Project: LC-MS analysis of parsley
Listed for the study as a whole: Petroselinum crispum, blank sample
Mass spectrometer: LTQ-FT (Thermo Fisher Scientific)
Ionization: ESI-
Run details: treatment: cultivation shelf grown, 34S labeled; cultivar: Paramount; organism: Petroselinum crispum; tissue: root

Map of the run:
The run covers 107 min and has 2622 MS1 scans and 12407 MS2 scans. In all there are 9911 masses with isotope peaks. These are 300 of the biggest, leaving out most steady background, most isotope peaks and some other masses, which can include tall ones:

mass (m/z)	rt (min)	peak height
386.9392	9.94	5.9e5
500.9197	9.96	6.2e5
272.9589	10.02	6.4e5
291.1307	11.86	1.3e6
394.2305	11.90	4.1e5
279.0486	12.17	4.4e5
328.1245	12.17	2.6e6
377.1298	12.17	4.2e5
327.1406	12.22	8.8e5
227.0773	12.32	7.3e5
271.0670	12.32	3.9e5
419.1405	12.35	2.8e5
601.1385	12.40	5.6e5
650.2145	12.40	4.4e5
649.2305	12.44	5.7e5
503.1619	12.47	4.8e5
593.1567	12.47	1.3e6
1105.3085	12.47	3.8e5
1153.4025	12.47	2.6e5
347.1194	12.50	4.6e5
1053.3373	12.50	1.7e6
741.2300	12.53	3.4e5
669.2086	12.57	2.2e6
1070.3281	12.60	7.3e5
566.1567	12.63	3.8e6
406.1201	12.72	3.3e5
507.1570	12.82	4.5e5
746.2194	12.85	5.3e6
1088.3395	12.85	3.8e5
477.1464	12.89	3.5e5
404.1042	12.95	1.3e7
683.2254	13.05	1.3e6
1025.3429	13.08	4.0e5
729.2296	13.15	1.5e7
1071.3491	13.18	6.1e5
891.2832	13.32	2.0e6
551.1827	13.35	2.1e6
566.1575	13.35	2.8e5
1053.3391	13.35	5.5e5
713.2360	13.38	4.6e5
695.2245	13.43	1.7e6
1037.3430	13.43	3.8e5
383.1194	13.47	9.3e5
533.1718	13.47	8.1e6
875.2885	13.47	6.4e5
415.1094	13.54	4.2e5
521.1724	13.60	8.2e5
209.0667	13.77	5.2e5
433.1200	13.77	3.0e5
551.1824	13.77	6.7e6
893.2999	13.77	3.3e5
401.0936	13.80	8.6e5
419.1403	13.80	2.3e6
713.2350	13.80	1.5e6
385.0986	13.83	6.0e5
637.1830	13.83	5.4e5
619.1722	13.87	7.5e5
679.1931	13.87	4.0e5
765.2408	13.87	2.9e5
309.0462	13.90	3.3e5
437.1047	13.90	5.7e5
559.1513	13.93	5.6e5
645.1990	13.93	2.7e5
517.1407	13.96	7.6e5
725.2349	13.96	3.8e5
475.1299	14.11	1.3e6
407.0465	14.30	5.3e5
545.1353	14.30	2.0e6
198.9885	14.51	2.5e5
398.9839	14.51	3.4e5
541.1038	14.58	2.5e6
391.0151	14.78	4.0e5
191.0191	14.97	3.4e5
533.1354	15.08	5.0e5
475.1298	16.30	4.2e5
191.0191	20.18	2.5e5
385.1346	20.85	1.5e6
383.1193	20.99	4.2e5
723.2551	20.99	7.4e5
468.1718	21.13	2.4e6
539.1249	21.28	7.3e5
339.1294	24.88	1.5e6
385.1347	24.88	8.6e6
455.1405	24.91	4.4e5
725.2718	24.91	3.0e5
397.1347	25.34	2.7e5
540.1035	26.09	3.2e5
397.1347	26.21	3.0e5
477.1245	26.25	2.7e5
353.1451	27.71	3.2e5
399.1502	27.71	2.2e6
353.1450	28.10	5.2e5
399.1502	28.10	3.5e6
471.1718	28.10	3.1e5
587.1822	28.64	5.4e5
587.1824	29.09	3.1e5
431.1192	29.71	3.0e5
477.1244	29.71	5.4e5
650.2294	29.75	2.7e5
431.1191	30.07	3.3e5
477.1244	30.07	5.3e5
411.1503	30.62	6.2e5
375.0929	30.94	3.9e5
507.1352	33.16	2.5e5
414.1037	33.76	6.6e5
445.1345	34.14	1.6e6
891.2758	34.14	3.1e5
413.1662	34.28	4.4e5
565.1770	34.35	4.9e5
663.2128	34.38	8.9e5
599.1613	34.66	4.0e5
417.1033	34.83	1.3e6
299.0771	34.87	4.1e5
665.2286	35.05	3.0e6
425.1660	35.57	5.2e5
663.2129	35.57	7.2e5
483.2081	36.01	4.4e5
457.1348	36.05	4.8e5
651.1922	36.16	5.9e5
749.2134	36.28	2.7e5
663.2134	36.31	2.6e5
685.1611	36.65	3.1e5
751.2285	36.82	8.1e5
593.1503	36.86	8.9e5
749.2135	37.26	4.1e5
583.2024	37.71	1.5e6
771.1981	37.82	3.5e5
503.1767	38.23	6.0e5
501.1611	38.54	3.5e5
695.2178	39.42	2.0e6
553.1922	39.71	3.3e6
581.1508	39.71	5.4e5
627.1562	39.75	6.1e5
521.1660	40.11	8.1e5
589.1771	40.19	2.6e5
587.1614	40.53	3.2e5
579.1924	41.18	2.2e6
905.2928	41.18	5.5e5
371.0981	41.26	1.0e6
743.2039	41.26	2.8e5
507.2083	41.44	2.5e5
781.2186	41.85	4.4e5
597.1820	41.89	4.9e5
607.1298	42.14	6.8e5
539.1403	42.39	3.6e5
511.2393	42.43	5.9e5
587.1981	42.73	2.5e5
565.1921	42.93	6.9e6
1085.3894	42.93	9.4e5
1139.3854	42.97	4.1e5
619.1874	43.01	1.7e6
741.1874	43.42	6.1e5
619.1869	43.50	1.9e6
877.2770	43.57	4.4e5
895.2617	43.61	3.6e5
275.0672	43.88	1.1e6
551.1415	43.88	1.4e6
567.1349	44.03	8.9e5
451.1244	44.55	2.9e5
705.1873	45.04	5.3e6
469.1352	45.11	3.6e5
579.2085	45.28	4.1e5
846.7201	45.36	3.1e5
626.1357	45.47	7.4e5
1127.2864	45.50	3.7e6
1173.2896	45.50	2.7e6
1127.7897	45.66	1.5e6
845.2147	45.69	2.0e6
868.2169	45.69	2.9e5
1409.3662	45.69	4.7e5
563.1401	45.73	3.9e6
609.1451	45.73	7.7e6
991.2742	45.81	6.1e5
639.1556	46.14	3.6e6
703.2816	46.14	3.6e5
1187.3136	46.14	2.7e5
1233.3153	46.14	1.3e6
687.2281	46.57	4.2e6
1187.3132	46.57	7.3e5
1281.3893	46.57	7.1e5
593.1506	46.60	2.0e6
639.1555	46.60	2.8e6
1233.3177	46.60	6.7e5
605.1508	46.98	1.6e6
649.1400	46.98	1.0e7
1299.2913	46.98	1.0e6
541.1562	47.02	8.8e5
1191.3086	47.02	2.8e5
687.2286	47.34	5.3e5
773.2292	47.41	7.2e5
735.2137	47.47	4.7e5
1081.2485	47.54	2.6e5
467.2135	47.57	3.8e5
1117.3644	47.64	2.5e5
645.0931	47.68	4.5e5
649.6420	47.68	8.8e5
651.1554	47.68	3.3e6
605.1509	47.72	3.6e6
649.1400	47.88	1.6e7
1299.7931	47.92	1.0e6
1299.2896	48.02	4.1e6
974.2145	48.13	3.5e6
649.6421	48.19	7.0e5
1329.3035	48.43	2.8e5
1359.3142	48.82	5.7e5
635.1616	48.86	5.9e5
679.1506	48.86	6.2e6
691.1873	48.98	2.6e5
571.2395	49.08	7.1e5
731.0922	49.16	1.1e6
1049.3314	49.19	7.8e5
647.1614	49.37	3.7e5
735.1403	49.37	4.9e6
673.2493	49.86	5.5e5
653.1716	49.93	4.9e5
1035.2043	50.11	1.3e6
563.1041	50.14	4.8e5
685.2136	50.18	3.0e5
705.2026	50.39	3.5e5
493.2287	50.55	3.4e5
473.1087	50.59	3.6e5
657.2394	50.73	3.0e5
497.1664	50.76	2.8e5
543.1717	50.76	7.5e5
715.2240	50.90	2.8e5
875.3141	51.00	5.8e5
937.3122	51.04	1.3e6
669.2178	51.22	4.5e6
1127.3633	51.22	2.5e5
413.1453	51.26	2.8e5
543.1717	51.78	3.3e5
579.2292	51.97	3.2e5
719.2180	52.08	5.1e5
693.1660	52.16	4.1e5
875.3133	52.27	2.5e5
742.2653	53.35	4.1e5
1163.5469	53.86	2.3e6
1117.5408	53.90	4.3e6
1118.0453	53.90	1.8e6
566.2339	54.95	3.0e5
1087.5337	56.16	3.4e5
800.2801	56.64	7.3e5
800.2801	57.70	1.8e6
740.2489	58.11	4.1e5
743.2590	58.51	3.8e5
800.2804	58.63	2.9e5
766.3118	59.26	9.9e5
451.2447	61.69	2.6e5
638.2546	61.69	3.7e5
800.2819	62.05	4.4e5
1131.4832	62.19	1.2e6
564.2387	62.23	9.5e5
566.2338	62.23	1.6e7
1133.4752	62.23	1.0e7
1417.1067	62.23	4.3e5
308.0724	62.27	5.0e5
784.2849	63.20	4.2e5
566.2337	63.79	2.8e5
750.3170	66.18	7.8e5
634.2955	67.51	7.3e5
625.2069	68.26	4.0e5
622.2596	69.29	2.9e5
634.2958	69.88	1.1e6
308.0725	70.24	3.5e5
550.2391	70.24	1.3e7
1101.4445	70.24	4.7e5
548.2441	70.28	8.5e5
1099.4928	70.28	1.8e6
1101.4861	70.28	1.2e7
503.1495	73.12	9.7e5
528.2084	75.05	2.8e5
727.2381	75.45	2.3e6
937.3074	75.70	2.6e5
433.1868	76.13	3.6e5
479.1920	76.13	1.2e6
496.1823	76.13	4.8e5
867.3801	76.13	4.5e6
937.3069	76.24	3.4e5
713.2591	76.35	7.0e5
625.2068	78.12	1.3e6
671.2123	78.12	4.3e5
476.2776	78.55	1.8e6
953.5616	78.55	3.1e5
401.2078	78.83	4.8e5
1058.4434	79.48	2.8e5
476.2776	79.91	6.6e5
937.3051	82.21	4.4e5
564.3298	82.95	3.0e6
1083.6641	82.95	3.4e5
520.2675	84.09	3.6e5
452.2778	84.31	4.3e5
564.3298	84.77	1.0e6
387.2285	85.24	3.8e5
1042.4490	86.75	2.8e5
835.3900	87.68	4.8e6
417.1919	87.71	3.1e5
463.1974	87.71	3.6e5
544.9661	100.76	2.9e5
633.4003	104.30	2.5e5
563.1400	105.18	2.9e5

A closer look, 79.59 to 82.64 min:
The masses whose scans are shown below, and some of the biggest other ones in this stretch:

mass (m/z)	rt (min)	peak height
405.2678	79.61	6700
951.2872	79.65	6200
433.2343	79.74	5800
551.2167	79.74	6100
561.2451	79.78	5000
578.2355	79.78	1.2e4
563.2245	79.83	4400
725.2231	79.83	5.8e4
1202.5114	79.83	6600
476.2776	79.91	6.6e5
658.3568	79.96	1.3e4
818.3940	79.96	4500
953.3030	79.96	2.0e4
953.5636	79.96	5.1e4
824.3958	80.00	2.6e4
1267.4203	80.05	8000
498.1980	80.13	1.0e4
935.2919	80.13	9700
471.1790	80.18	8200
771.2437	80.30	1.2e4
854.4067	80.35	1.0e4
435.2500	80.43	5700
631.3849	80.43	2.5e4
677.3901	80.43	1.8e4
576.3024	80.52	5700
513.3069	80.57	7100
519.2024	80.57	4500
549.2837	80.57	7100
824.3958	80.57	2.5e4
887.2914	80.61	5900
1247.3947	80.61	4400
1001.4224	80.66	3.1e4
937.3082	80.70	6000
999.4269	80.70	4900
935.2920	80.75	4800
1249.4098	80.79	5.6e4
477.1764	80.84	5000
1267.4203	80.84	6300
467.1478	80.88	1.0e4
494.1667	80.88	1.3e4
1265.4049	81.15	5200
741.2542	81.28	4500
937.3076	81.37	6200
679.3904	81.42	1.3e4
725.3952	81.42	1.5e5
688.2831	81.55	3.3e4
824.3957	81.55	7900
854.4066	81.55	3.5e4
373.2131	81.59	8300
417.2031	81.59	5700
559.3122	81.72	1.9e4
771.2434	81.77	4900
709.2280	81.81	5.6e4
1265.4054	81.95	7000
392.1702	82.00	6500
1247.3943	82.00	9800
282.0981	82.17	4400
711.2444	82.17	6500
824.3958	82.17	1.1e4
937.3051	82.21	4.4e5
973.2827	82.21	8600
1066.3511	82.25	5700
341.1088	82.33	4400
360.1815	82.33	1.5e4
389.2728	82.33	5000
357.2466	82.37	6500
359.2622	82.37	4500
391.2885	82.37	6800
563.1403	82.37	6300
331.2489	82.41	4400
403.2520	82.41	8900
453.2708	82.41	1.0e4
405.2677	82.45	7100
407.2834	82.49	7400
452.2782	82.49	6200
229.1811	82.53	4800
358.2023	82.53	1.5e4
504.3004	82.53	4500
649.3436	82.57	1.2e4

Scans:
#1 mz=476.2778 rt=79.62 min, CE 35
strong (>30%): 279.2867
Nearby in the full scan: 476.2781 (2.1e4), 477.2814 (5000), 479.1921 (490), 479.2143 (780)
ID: Ion formula C23H43NO7P-; adduct and structure open. This scan alone may not settle the call. Much of the strong signal is not assigned to this ion.

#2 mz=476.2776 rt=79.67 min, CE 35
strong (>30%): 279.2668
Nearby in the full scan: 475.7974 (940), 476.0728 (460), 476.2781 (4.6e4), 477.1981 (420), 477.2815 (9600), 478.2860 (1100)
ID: Ion formula C23H43NO7P-; adduct and structure open. This scan alone may not settle the call.

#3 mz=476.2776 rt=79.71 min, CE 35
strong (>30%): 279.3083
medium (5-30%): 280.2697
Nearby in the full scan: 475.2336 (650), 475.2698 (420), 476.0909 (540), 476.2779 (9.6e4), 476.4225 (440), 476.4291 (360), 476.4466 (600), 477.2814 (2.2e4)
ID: Ion formula C23H43NO7P-; adduct and structure open. This scan alone may not settle the call.

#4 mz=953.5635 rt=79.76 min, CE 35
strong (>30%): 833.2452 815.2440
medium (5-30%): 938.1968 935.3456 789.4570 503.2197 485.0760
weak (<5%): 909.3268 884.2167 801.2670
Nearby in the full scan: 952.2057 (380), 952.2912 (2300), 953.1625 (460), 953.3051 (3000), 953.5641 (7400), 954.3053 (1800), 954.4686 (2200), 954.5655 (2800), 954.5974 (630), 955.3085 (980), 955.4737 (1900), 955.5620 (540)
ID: Tentative composition C46H87N2O14P2-. This ion alone may not settle the call. Much of the strong signal is not assigned to this ion.

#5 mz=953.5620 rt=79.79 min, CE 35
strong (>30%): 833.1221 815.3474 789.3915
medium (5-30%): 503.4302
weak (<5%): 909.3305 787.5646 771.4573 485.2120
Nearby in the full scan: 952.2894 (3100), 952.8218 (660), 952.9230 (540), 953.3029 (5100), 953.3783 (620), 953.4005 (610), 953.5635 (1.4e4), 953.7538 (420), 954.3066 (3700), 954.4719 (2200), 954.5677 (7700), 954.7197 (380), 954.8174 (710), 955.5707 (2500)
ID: Tentative composition C46H87N2O14P2-. This ion alone may not settle the call. Much of the strong signal is not assigned to this ion.

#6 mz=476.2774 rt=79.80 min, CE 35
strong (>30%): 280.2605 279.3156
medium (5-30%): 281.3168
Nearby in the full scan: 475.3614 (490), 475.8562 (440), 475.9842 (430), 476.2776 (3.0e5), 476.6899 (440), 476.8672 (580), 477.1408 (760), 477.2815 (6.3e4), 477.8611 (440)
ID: Ion formula C23H43NO7P-; adduct and structure open. This scan alone may not settle the call.

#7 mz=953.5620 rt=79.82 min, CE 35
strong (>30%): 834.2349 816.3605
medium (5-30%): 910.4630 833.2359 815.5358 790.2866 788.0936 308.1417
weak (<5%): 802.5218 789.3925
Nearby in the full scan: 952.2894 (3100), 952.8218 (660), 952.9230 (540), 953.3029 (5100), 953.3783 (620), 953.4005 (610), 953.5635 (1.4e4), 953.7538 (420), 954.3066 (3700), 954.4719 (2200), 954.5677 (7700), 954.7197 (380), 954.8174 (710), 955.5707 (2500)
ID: Tentative composition C46H87N2O14P2-. This ion alone may not settle the call. Much of the strong signal is not assigned to this ion.

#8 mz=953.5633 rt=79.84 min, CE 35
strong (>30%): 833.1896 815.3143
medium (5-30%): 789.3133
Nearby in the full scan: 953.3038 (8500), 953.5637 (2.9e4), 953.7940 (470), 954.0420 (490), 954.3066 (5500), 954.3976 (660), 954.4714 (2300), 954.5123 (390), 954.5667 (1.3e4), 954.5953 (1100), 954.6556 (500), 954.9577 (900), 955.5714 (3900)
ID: Ion formula C46H87N2O14P2-; adduct and structure open. This ion alone may not settle the call. Much of the strong signal is not assigned to this ion.

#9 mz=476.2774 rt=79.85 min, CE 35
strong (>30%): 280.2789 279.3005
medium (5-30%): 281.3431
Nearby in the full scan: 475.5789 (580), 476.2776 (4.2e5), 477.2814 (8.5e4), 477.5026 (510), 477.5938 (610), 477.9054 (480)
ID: Ion formula C23H43NO7P-; adduct and structure open. This scan alone may not settle the call.

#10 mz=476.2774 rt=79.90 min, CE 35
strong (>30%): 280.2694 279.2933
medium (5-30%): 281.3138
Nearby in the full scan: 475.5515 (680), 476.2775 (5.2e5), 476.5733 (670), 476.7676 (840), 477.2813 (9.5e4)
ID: Ion formula C23H43NO7P-; adduct and structure open. This scan alone may not settle the call.

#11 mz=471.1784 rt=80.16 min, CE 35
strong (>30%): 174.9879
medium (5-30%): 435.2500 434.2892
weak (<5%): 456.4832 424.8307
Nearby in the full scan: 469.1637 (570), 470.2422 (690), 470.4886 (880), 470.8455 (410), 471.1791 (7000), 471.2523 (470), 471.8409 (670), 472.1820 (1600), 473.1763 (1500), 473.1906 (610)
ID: Candidate ion formulas, none certain: C24H27N2O8- 0.09. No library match.

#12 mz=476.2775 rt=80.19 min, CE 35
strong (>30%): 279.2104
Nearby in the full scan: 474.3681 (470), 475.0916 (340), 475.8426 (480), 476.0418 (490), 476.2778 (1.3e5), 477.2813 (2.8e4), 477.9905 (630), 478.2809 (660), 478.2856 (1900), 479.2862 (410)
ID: Ion C23H43NO7P-, likely [M-H]- of C23H44NO7P; structure open. This scan alone may not settle the call.
Peaks:
- 279.2104 = C14H32O3P-

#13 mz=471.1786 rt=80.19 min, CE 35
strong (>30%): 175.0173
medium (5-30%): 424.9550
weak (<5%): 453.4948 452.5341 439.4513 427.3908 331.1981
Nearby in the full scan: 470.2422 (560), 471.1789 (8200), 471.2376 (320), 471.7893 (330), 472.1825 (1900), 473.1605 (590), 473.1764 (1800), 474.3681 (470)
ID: Candidate ion formulas, none certain: C22H32O9P- 0.16. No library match.

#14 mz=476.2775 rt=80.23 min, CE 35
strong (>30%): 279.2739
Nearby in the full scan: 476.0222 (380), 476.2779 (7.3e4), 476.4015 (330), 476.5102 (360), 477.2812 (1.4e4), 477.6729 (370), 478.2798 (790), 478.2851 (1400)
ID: Ion formula C23H43NO7P-; adduct and structure open. This scan alone may not settle the call.

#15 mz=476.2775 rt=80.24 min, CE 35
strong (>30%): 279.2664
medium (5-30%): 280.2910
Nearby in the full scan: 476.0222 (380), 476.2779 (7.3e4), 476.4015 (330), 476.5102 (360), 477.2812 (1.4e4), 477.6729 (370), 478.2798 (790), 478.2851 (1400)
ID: Ion formula C23H43NO7P-; adduct and structure open. This scan alone may not settle the call.

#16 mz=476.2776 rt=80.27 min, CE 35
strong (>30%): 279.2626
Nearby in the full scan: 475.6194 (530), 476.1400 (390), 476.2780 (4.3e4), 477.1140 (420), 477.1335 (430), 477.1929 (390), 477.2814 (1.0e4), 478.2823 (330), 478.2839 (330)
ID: Ion formula C23H43NO7P-; adduct and structure open. This scan alone may not settle the call.

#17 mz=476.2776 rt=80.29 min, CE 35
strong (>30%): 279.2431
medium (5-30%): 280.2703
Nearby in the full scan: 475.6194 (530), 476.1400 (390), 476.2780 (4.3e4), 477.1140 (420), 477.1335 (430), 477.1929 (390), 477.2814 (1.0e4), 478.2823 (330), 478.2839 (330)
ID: Ion formula C23H43NO7P-; adduct and structure open. This scan alone may not settle the call.

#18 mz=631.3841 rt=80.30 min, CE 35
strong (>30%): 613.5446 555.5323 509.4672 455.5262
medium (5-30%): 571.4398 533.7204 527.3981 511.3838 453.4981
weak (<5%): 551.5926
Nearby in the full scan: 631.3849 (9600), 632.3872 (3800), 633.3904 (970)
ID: Tentative composition C36H55O9-. Much of the strong signal is not assigned to this ion.

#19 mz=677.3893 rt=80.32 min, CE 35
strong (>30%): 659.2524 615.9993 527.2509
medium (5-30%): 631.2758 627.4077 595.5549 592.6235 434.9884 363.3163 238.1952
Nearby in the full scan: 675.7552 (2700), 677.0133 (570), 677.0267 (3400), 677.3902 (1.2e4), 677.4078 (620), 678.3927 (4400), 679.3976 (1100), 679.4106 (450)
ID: Tentative composition C37H57O11-. Much of the strong signal is not assigned to this ion.

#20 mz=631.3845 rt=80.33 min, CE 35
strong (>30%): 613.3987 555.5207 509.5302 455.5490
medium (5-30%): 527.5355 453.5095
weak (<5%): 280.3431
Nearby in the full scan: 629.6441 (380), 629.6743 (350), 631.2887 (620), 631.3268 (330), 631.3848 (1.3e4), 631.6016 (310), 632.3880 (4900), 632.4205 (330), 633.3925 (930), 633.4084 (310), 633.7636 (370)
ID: Tentative composition C36H55O9-. This ion alone may not settle the call. Much of the strong signal is not assigned to this ion.

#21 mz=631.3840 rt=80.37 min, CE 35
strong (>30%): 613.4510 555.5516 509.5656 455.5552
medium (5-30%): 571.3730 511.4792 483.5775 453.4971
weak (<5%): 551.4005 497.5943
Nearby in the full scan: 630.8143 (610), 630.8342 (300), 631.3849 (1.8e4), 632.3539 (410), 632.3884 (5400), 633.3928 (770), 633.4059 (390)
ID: Tentative composition C36H55O9-. This ion alone may not settle the call. Much of the strong signal is not assigned to this ion.

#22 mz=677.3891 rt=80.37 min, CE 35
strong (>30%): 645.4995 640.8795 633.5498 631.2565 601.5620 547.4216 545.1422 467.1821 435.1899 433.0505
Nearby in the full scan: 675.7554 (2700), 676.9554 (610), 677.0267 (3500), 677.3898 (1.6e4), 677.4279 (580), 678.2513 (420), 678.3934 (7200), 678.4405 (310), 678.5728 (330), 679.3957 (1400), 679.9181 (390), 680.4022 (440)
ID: Tentative composition C37H57O11-. This scan alone may not settle the call. Much of the strong signal is not assigned to this ion.

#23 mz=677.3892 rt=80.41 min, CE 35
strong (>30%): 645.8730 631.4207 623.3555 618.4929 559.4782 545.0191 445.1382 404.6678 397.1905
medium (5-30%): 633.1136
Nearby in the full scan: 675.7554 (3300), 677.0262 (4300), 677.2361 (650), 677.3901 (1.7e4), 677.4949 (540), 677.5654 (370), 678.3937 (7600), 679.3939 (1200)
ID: Tentative composition C37H57O11-. This scan alone may not settle the call. Much of the strong signal is not assigned to this ion.

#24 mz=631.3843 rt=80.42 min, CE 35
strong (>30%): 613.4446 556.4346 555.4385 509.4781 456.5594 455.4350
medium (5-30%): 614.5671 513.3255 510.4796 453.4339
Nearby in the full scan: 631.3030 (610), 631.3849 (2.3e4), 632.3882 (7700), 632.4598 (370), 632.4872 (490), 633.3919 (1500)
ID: Tentative composition C36H55O9-. This ion alone may not settle the call. Much of the strong signal is not assigned to this ion.

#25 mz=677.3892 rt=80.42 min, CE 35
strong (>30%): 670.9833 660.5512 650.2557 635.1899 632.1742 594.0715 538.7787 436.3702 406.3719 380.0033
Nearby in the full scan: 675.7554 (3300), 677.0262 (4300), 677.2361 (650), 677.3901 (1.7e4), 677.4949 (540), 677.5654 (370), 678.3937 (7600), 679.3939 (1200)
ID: Tentative composition C37H57O11-. This scan alone may not settle the call. Much of the strong signal is not assigned to this ion.

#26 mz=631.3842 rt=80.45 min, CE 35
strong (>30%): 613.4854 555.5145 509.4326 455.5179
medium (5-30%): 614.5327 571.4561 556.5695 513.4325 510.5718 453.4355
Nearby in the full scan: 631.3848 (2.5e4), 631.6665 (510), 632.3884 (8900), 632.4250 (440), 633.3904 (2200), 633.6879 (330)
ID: Tentative composition C36H55O9-. This ion alone may not settle the call. Much of the strong signal is not assigned to this ion.

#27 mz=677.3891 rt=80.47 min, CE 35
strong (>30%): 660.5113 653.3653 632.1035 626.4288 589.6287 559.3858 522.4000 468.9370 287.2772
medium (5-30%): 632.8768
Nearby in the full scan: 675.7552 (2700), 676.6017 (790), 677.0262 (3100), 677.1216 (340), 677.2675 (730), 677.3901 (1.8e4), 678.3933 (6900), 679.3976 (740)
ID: Tentative composition C37H57O11-. This scan alone may not settle the call. Much of the strong signal is not assigned to this ion.

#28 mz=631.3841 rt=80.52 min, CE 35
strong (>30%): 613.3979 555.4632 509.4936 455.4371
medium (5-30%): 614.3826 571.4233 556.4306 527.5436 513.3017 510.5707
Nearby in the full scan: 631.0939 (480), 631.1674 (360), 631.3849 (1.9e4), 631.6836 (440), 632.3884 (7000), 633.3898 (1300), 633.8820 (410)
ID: Tentative composition C36H55O9-. This ion alone may not settle the call. Much of the strong signal is not assigned to this ion.

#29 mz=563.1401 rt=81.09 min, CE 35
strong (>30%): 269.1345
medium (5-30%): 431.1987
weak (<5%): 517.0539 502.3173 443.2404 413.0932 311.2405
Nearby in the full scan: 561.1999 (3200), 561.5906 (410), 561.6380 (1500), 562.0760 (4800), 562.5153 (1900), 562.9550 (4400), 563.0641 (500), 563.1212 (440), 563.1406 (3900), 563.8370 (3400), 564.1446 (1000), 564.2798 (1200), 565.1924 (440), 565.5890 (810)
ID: Ion C26H27O14-, likely [M-H]- of C26H28O14; structure open. This scan alone may not settle the call. The spectrum may be mixed.
Peaks:
- 269.1345 = C21H17-

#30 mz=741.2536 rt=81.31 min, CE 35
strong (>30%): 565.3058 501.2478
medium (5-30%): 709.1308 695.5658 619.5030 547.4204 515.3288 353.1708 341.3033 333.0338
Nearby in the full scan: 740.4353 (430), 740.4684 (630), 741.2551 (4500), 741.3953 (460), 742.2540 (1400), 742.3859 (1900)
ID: Tentative composition C38H41N6O6S2-. This scan alone may not settle the call.

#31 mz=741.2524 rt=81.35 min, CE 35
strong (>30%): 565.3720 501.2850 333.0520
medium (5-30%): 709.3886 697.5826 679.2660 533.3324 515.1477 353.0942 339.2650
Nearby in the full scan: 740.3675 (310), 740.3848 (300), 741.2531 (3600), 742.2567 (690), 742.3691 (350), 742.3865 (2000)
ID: Tentative composition C38H41N6O6S2-. This scan alone may not settle the call.

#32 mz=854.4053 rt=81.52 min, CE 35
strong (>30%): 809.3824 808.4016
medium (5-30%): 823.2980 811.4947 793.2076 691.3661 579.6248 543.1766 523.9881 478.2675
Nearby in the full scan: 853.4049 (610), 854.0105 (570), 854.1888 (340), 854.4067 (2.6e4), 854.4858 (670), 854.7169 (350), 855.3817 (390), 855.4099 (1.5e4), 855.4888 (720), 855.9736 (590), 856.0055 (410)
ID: Precursor loses CH3NO to 809.3824, CH2O2 to 808.4016. Formula: undetermined. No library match.

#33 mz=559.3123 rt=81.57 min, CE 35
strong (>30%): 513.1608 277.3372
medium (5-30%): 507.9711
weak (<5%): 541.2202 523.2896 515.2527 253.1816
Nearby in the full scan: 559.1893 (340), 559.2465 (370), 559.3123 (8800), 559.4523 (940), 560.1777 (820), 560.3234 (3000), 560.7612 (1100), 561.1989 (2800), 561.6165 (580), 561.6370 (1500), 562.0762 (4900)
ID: Tentative composition C28H47O11-. This scan alone may not settle the call. Much of the strong signal is not assigned to this ion.

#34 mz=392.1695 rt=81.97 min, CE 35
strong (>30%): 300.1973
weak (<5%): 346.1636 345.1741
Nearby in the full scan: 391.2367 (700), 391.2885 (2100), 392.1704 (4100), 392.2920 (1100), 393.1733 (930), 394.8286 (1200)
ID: Candidate ion formulas, none certain: C24H26NO2S- 0.19. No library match.

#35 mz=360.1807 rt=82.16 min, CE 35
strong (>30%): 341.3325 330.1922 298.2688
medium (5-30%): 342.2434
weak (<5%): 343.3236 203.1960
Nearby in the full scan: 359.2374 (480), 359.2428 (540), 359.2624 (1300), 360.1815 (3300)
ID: Tentative composition C20H26NO5-. This scan alone may not settle the call. Much of the strong signal is not assigned to this ion.

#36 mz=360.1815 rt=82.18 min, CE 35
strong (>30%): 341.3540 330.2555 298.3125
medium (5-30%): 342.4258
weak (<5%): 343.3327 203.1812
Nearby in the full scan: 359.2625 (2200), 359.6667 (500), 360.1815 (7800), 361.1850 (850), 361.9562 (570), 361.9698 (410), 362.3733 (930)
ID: Tentative composition C20H26NO5-. This scan alone may not settle the call. Much of the strong signal is not assigned to this ion.

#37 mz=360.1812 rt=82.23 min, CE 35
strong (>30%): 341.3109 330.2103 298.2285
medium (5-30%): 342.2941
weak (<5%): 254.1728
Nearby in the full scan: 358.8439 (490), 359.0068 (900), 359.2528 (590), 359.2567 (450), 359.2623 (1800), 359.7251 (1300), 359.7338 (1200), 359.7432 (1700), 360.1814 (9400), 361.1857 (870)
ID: Tentative composition C20H26NO5-. This scan alone may not settle the call. Much of the strong signal is not assigned to this ion.

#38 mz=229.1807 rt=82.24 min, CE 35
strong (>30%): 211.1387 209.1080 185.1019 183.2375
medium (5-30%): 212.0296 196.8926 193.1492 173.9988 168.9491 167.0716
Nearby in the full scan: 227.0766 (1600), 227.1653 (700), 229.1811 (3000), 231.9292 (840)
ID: Tentative composition C13H25O3-. Much of the strong signal is not assigned to this ion.

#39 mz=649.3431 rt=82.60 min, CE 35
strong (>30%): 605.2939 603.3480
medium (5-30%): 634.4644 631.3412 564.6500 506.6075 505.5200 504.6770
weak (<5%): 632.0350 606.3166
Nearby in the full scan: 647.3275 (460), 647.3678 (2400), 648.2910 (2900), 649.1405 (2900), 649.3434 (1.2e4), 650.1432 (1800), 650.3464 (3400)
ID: Candidate ion formulas, none certain: C26H58N4O8PS2- 0.20. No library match.

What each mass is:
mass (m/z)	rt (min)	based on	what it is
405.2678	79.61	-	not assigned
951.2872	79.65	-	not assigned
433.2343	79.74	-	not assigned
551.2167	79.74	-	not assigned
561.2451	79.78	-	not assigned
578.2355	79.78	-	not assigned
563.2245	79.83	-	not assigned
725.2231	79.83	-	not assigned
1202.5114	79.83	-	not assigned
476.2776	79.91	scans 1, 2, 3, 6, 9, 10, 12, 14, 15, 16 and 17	probably C23H44NO7P [M-H]-
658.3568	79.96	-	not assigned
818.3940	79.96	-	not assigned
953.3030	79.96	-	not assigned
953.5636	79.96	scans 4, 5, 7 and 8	tentatively C46H87N2O14P2- (the spectrum may be mixed)
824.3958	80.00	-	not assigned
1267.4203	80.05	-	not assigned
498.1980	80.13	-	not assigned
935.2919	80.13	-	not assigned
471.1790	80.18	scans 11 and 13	not assigned
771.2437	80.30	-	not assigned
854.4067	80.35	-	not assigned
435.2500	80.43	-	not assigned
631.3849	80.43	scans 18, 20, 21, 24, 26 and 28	tentatively C36H55O9- (the spectrum may be mixed)
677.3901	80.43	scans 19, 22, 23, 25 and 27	tentatively C37H57O11- (the spectrum may be mixed)
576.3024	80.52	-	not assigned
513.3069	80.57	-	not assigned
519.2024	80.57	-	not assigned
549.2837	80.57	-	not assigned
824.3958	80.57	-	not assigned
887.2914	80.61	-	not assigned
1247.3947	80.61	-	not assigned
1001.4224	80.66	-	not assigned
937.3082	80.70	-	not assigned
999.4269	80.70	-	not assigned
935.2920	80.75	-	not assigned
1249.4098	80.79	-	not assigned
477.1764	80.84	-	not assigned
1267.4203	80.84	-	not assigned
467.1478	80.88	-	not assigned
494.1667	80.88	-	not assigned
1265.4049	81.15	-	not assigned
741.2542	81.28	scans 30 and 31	tentatively C38H41N6O6S2-
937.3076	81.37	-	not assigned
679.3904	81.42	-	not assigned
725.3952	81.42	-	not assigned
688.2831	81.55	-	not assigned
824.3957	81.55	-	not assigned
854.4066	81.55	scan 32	not assigned
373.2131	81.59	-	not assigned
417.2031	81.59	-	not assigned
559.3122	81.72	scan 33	tentatively C28H47O11- (the spectrum may be mixed)
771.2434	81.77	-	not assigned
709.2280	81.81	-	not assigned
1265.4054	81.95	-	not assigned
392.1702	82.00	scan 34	not assigned
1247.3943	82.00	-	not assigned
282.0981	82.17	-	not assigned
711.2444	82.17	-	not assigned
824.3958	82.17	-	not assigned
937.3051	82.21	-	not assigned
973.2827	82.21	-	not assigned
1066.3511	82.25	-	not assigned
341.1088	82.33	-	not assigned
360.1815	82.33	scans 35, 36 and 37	tentatively C20H26NO5- (the spectrum may be mixed)
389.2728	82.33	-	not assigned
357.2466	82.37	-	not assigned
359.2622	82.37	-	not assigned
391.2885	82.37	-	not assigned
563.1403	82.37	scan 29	probably C26H28O14 [M-H]- (the spectrum may be mixed)
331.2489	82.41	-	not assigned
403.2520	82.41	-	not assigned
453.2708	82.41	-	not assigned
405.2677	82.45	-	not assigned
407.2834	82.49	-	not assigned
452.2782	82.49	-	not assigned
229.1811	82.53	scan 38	tentatively C13H25O3- (the spectrum may be mixed)
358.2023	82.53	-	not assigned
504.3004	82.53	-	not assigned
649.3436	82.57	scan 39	not assigned